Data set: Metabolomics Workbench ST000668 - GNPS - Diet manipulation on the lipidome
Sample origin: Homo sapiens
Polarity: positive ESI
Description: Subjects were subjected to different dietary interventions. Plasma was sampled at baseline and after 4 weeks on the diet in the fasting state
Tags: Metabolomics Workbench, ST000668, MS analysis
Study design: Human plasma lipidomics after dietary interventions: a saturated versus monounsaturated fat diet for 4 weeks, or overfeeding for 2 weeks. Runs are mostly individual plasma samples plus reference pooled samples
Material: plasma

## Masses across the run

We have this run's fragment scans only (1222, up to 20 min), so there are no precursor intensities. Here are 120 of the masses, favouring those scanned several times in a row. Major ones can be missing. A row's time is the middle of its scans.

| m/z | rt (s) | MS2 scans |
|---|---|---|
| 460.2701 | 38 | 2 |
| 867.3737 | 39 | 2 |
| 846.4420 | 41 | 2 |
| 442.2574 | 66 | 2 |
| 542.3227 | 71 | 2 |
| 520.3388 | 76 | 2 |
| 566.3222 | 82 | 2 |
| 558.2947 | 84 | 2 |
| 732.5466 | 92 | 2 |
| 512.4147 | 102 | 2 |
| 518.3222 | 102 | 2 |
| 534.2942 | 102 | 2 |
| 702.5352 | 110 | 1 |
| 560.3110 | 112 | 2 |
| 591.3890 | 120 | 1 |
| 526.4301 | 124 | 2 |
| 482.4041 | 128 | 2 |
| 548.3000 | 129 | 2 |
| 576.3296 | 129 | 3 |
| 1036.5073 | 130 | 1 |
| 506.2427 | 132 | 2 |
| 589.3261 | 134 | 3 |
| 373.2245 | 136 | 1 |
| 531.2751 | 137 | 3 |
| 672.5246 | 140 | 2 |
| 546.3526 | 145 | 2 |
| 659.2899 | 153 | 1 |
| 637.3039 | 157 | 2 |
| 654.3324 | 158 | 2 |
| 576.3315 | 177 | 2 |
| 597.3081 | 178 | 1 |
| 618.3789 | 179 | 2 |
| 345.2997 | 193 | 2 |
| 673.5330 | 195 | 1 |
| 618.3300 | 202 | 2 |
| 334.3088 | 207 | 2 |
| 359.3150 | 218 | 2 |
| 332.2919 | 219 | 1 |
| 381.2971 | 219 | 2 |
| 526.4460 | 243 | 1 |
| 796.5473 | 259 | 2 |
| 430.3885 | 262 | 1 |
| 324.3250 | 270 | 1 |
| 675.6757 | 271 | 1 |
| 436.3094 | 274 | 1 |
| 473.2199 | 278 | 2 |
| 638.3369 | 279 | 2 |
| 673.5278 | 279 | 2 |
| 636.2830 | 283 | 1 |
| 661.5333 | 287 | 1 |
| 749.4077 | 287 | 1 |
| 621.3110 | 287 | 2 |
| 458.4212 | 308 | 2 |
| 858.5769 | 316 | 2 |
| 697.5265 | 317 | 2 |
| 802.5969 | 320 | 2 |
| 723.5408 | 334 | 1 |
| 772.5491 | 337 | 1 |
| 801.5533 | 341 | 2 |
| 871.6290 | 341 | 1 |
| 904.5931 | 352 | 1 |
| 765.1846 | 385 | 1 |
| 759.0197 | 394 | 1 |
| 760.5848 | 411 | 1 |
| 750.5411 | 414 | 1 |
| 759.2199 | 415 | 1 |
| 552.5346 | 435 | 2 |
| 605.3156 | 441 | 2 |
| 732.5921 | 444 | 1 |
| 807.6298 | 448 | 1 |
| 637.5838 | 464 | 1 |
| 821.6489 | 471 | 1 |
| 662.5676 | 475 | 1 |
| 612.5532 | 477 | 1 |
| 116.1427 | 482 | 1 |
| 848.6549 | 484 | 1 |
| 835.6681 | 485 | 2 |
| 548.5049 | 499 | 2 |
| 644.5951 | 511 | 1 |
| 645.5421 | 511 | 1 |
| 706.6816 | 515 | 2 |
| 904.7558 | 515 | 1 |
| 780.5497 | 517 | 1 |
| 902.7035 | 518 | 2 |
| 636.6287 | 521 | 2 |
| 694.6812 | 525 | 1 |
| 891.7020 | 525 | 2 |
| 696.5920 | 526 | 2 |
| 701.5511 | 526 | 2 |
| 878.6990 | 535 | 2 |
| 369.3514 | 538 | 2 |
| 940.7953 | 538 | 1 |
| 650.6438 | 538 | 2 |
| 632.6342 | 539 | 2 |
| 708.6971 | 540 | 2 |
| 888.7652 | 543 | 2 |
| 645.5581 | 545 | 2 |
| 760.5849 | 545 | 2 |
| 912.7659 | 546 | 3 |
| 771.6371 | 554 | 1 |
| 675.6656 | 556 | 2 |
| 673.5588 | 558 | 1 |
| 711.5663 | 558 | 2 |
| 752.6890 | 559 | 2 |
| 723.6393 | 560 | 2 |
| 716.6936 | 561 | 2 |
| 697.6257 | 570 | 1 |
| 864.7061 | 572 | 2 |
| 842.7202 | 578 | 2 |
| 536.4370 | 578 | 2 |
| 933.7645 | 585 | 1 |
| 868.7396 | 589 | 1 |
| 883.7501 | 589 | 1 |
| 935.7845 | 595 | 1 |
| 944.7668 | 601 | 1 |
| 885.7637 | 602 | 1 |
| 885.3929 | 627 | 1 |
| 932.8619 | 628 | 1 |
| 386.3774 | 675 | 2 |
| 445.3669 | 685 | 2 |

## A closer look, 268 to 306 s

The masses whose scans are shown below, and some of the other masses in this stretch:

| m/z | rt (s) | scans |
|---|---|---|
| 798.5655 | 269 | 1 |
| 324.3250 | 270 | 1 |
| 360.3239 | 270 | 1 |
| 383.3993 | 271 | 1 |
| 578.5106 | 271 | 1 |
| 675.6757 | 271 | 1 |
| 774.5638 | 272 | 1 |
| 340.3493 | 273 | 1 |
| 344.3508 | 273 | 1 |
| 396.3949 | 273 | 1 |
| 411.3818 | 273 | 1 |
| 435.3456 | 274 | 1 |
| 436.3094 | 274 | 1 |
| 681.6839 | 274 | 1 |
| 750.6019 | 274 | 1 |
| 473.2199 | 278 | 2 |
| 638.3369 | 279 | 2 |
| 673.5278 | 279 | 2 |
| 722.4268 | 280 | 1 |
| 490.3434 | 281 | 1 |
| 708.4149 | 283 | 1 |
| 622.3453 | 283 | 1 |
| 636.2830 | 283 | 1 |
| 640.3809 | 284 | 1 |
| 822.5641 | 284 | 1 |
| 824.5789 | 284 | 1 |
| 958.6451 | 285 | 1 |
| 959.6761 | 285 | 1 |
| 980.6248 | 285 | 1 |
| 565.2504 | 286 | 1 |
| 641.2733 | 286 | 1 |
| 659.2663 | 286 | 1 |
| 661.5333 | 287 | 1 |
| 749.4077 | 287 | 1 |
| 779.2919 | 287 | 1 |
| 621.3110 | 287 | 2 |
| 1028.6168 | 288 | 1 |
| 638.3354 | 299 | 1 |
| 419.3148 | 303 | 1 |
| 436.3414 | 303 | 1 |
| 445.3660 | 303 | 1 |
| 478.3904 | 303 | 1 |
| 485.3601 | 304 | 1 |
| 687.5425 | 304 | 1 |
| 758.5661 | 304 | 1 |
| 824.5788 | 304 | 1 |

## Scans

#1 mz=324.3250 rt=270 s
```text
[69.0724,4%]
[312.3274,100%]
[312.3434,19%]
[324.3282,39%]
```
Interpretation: Tentative formulas, best first: C21H42NO+, score 0.55. If right, neutral C21H41NO, [M+H]+. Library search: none.

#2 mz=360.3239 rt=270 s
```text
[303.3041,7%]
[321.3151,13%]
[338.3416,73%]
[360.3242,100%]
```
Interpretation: Ion formula probably C22H43NNaO+.

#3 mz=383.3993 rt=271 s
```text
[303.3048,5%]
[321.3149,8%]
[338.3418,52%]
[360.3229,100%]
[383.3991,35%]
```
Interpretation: Composition C24H51N2O+; not identified further. This scan alone may not settle the call.

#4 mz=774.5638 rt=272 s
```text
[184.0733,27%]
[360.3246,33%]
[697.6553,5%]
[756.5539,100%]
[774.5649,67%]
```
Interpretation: Tentatively the lipid PC 34:2;O (C42H80NO9P, [M+H]+). This scan alone may not settle the call. Estimated probability 0.69.
Fragment ions:
  774.5649 C42H81NO9P+ (precursor)
  756.5539 C42H79NO8P+ (loss of H2O)
  360.3246 C24H42NO+
  184.0733 C5H15NO4P+

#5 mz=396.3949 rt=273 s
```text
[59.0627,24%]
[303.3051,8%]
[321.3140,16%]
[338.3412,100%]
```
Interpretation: Ion formula probably C24H50N3O+. Another ion of the same compound would help confirm this. Estimated probability 0.63.
Fragment ions:
  338.3412 C22H44NO+ (loss of C2H6N2)
  303.3051 C22H39+

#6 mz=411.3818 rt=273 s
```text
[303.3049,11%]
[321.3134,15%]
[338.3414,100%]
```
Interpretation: Ion formula probably C26H51O3+. This scan alone may not settle the call. Some main peaks are unassigned, so the spectrum may be mixed.

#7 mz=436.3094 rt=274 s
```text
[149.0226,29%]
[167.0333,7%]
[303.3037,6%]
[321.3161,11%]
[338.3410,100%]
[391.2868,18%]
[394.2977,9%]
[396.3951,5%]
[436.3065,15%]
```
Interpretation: Mass differences fit CH3NO to 391.2868. Tentative formulas, best first: C22H46NO5S+, score 0.59. Assuming C22H46NO5S+: fragments: 394.2977 C20H44NO4S+, 391.2868 C21H43O4S+, 338.3410 C22H44NO+. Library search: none.

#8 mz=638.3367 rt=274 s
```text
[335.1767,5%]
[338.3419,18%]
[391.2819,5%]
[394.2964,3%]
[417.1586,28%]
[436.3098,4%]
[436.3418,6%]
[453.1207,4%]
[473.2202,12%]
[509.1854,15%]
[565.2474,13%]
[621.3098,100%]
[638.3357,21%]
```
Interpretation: Ion formula probably C33H54NO7P2+. Another ion of the same compound would help confirm this. Estimated probability 0.66.
Fragment ions:
  638.3357 C33H54NO7P2+ (precursor)
  621.3098 C33H51O7P2+ (loss of NH3)
  565.2474 C29H43O7P2+ (loss of C4H11N)
  509.1854 C25H35O7P2+ (loss of C8H19N)
  473.2202 C23H39O6P2+ (loss of C10H15NO)
  436.3418 C26H46NO4+
  436.3098 C22H48NO3P2+
  417.1586 C19H31O6P2+
  338.3419 C22H44NO+
  335.1767 C19H28O3P+

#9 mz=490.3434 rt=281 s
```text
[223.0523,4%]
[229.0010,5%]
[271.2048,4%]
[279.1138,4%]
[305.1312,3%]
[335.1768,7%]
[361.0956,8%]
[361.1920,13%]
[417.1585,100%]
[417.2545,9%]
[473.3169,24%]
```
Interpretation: Ion formula probably C29H49NO3P+. This scan alone may not settle the call. Some main peaks are unassigned, so the spectrum may be mixed.

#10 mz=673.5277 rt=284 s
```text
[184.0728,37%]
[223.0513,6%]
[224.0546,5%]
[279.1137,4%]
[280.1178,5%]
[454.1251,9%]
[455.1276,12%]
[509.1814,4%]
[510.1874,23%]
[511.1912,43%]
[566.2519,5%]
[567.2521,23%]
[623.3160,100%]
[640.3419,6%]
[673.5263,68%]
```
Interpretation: Ion formula probably C37H74N2O6P+. Some main peaks are unassigned, so the spectrum may be mixed.

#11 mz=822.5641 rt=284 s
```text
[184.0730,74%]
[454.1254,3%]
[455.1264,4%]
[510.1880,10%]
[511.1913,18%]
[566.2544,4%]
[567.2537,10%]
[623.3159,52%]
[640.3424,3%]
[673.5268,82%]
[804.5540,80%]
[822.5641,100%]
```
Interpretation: Ion formula probably C46H81NO9P+.

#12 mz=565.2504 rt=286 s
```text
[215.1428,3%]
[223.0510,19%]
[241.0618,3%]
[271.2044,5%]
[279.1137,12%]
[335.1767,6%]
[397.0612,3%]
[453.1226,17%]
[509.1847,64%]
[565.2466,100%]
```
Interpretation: Ion formula probably C29H43O7P2+. Estimated probability 0.58.
Fragment ions:
  565.2466 C29H43O7P2+ (precursor)
  509.1847 C25H35O7P2+ (loss of C4H8)
  453.1226 C21H27O7P2+ (loss of C8H16)
  397.0612 C17H19O7P2+ (loss of C12H24)
  335.1767 C19H28O3P+
  279.1137 C15H20O3P+
  271.2044 C19H27O+
  241.0618 C11H14O4P+
  223.0510 C11H12O3P+
  215.1428 C15H19O+

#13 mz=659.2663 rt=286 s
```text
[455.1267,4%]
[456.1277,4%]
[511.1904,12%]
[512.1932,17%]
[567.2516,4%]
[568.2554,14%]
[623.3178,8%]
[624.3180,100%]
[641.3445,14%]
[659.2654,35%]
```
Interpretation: Composition C33H50KO7P2+; not identified further. Another ion of the same compound would help confirm this. Some main peaks are unassigned, so the spectrum may be mixed.

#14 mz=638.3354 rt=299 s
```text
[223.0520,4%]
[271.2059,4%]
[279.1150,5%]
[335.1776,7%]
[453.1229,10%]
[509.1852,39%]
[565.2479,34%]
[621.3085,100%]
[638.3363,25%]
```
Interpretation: Ion formula probably C33H54NO7P2+. Estimated probability 0.59.
Chance of each structure for C33H50O7P2 [M+NH4]+:
  CC(C)(C)c1ccc(OP2OCC3(CO2)COP(=O)(Oc2ccc(C(C)(C)C)cc2C(C)(C)C)OC3)c(C(C)(C)C)c1 (0.39)
  something else (0.61)
Fragment ions:
  638.3363 C33H54NO7P2+ (precursor)
  621.3085 C33H51O7P2+ (loss of NH3)
  565.2479 C29H43O7P2+ (loss of C4H11N)
  509.1852 C25H35O7P2+ (loss of C8H19N)
  453.1229 C21H27O7P2+ (loss of C12H27N)
  279.1150 C15H20O3P+
  271.2059 C19H27O+
  223.0520 C11H12O3P+

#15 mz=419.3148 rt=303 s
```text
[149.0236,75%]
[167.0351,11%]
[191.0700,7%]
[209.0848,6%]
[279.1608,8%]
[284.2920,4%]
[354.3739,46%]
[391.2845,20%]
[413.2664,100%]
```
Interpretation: Composition C26H43O4+; not identified further. Some main peaks are unassigned, so the spectrum may be mixed.

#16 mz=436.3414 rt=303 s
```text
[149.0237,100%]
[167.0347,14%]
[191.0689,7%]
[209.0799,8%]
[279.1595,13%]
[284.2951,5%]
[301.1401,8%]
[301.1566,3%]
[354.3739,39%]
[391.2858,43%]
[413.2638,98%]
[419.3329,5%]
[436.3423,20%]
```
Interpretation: C26H46NO4+; most likely C26H42O4 as [M+NH4]+. No structure assigned. This scan alone may not settle the call. Estimated probability 0.88.
Fragment ions:
  436.3423 C26H46NO4+ (precursor)
  391.2858 C24H39O4+ (loss of C2H7N)
  284.2951 C18H38NO+ (loss of C8H8O3)
  279.1595 C16H23O4+ (loss of C10H23N)
  209.0799 C11H13O4+
  167.0347 C8H7O4+
  149.0237 C8H5O3+

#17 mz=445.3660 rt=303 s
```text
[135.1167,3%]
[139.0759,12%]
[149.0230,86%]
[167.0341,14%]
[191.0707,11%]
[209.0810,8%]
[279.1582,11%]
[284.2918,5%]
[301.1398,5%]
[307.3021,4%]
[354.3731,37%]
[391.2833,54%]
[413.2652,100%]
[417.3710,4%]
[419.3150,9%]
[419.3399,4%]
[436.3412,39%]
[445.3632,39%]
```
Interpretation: Ion formula probably C29H49O3+. This scan alone may not settle the call. Some main peaks are unassigned, so the spectrum may be mixed.

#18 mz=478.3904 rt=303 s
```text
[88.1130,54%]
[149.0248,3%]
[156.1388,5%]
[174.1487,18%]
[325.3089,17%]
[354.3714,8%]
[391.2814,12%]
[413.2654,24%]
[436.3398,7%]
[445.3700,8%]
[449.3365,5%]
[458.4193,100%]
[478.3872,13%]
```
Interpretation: Ion formula probably C29H52NO4+. This scan alone may not settle the call. Some main peaks are unassigned, so the spectrum may be mixed.

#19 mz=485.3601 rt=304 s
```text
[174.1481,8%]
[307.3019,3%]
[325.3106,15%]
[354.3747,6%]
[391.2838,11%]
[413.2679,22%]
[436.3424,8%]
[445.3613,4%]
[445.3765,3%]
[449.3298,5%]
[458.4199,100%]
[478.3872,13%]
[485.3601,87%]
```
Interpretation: Composition C29H50NaO4+; not identified further. Another ion of the same compound would help confirm this.

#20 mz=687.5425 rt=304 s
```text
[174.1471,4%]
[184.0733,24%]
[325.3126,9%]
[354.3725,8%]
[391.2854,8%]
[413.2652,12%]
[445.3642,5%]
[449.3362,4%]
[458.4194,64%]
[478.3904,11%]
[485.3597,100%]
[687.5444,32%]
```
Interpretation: Ion formula probably C38H76N2O6P+.

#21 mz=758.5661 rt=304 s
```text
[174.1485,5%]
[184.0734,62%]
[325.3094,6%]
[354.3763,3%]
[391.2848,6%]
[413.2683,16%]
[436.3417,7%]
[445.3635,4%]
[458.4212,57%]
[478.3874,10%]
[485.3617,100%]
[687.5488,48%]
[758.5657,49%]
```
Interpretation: Level 3: PC 34:2 | C42H80NO8P | [M+H]+.
Fragment ions:
  758.5657 C42H81NO8P+ (precursor)
  485.3617 C24H54O7P+
  478.3874 C29H52NO4+
  458.4212 C27H56NO4+
  436.3417 C26H46NO4+
  391.2848 C24H39O4+
  325.3094 C21H41O2+
  184.0734 C5H15NO4P+
  174.1485 C9H20NO2+

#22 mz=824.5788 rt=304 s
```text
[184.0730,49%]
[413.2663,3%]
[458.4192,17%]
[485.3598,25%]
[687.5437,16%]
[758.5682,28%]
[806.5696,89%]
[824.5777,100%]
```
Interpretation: C46H83NO9P+; most likely C46H82NO9P as [M+H]+. No structure assigned. Estimated probability 0.84. Likely class: Glycerophospholipids. This scan alone may not settle the call.
Fragment ions:
  824.5777 C46H83NO9P+ (precursor)
  806.5696 C46H81NO8P+ (loss of H2O)
  758.5682 C42H81NO8P+ (loss of C4H2O)
  458.4192 C27H56NO4+
  184.0730 C5H15NO4P+

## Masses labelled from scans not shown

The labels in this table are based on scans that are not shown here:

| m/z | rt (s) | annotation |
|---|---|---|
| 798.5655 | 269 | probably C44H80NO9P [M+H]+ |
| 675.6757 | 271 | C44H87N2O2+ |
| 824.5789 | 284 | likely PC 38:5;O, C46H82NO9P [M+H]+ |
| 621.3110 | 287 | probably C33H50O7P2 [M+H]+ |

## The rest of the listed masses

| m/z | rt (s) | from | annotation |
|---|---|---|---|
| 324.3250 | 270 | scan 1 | not assigned |
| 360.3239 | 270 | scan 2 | tentatively C22H43NNaO+ |
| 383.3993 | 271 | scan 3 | probably C24H51N2O+ |
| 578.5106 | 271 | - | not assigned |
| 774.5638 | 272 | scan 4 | tentatively PC 34:2;O, C42H80NO9P [M+H]+ |
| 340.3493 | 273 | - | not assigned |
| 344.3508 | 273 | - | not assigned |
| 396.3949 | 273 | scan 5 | tentatively C24H50N3O+ |
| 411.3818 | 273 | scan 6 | tentatively C26H51O3+ (the spectrum may be mixed) |
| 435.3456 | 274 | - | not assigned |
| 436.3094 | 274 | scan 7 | not assigned |
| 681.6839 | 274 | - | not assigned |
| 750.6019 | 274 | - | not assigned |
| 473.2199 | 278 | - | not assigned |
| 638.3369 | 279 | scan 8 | tentatively C33H54NO7P2+ |
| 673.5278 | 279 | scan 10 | tentatively C37H74N2O6P+ (the spectrum may be mixed) |
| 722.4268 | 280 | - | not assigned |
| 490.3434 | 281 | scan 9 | tentatively C29H49NO3P+ (the spectrum may be mixed) |
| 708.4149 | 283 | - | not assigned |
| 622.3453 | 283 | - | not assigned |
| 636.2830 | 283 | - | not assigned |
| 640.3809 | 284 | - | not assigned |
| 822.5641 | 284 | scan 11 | tentatively C46H81NO9P+ |
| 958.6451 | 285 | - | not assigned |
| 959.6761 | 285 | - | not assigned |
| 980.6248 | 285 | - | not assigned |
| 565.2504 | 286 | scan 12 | tentatively C29H43O7P2+ |
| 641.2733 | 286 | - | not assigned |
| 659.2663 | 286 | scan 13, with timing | probably [M+K]+ of the molecule that gives 621.3110 (C33H50O7P2) |
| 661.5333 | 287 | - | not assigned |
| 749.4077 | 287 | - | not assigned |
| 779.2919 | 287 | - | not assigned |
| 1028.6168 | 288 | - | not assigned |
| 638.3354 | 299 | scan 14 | tentatively C33H54NO7P2+ |
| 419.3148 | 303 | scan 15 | probably C26H43O4+ (the spectrum may be mixed) |
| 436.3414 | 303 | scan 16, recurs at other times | probably C26H42O4 [M+NH4]+ (perhaps background, or a peak's tail) |
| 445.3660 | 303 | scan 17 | tentatively C29H49O3+ (the spectrum may be mixed) |
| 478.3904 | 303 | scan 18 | tentatively C29H52NO4+ (the spectrum may be mixed) |
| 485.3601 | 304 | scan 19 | probably C29H50NaO4+ |
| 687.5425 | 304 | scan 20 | tentatively C38H76N2O6P+ |
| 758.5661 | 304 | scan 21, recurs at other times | PC 34:2, C42H80NO8P [M+H]+ (perhaps background, or a peak's tail) |
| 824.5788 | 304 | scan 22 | probably C46H82NO9P [M+H]+ |

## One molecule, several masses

- At 287 s, 2 masses probably come from one molecule, C33H50O7P2: 621.3110 [M+H]+ and 659.2663 [M+K]+.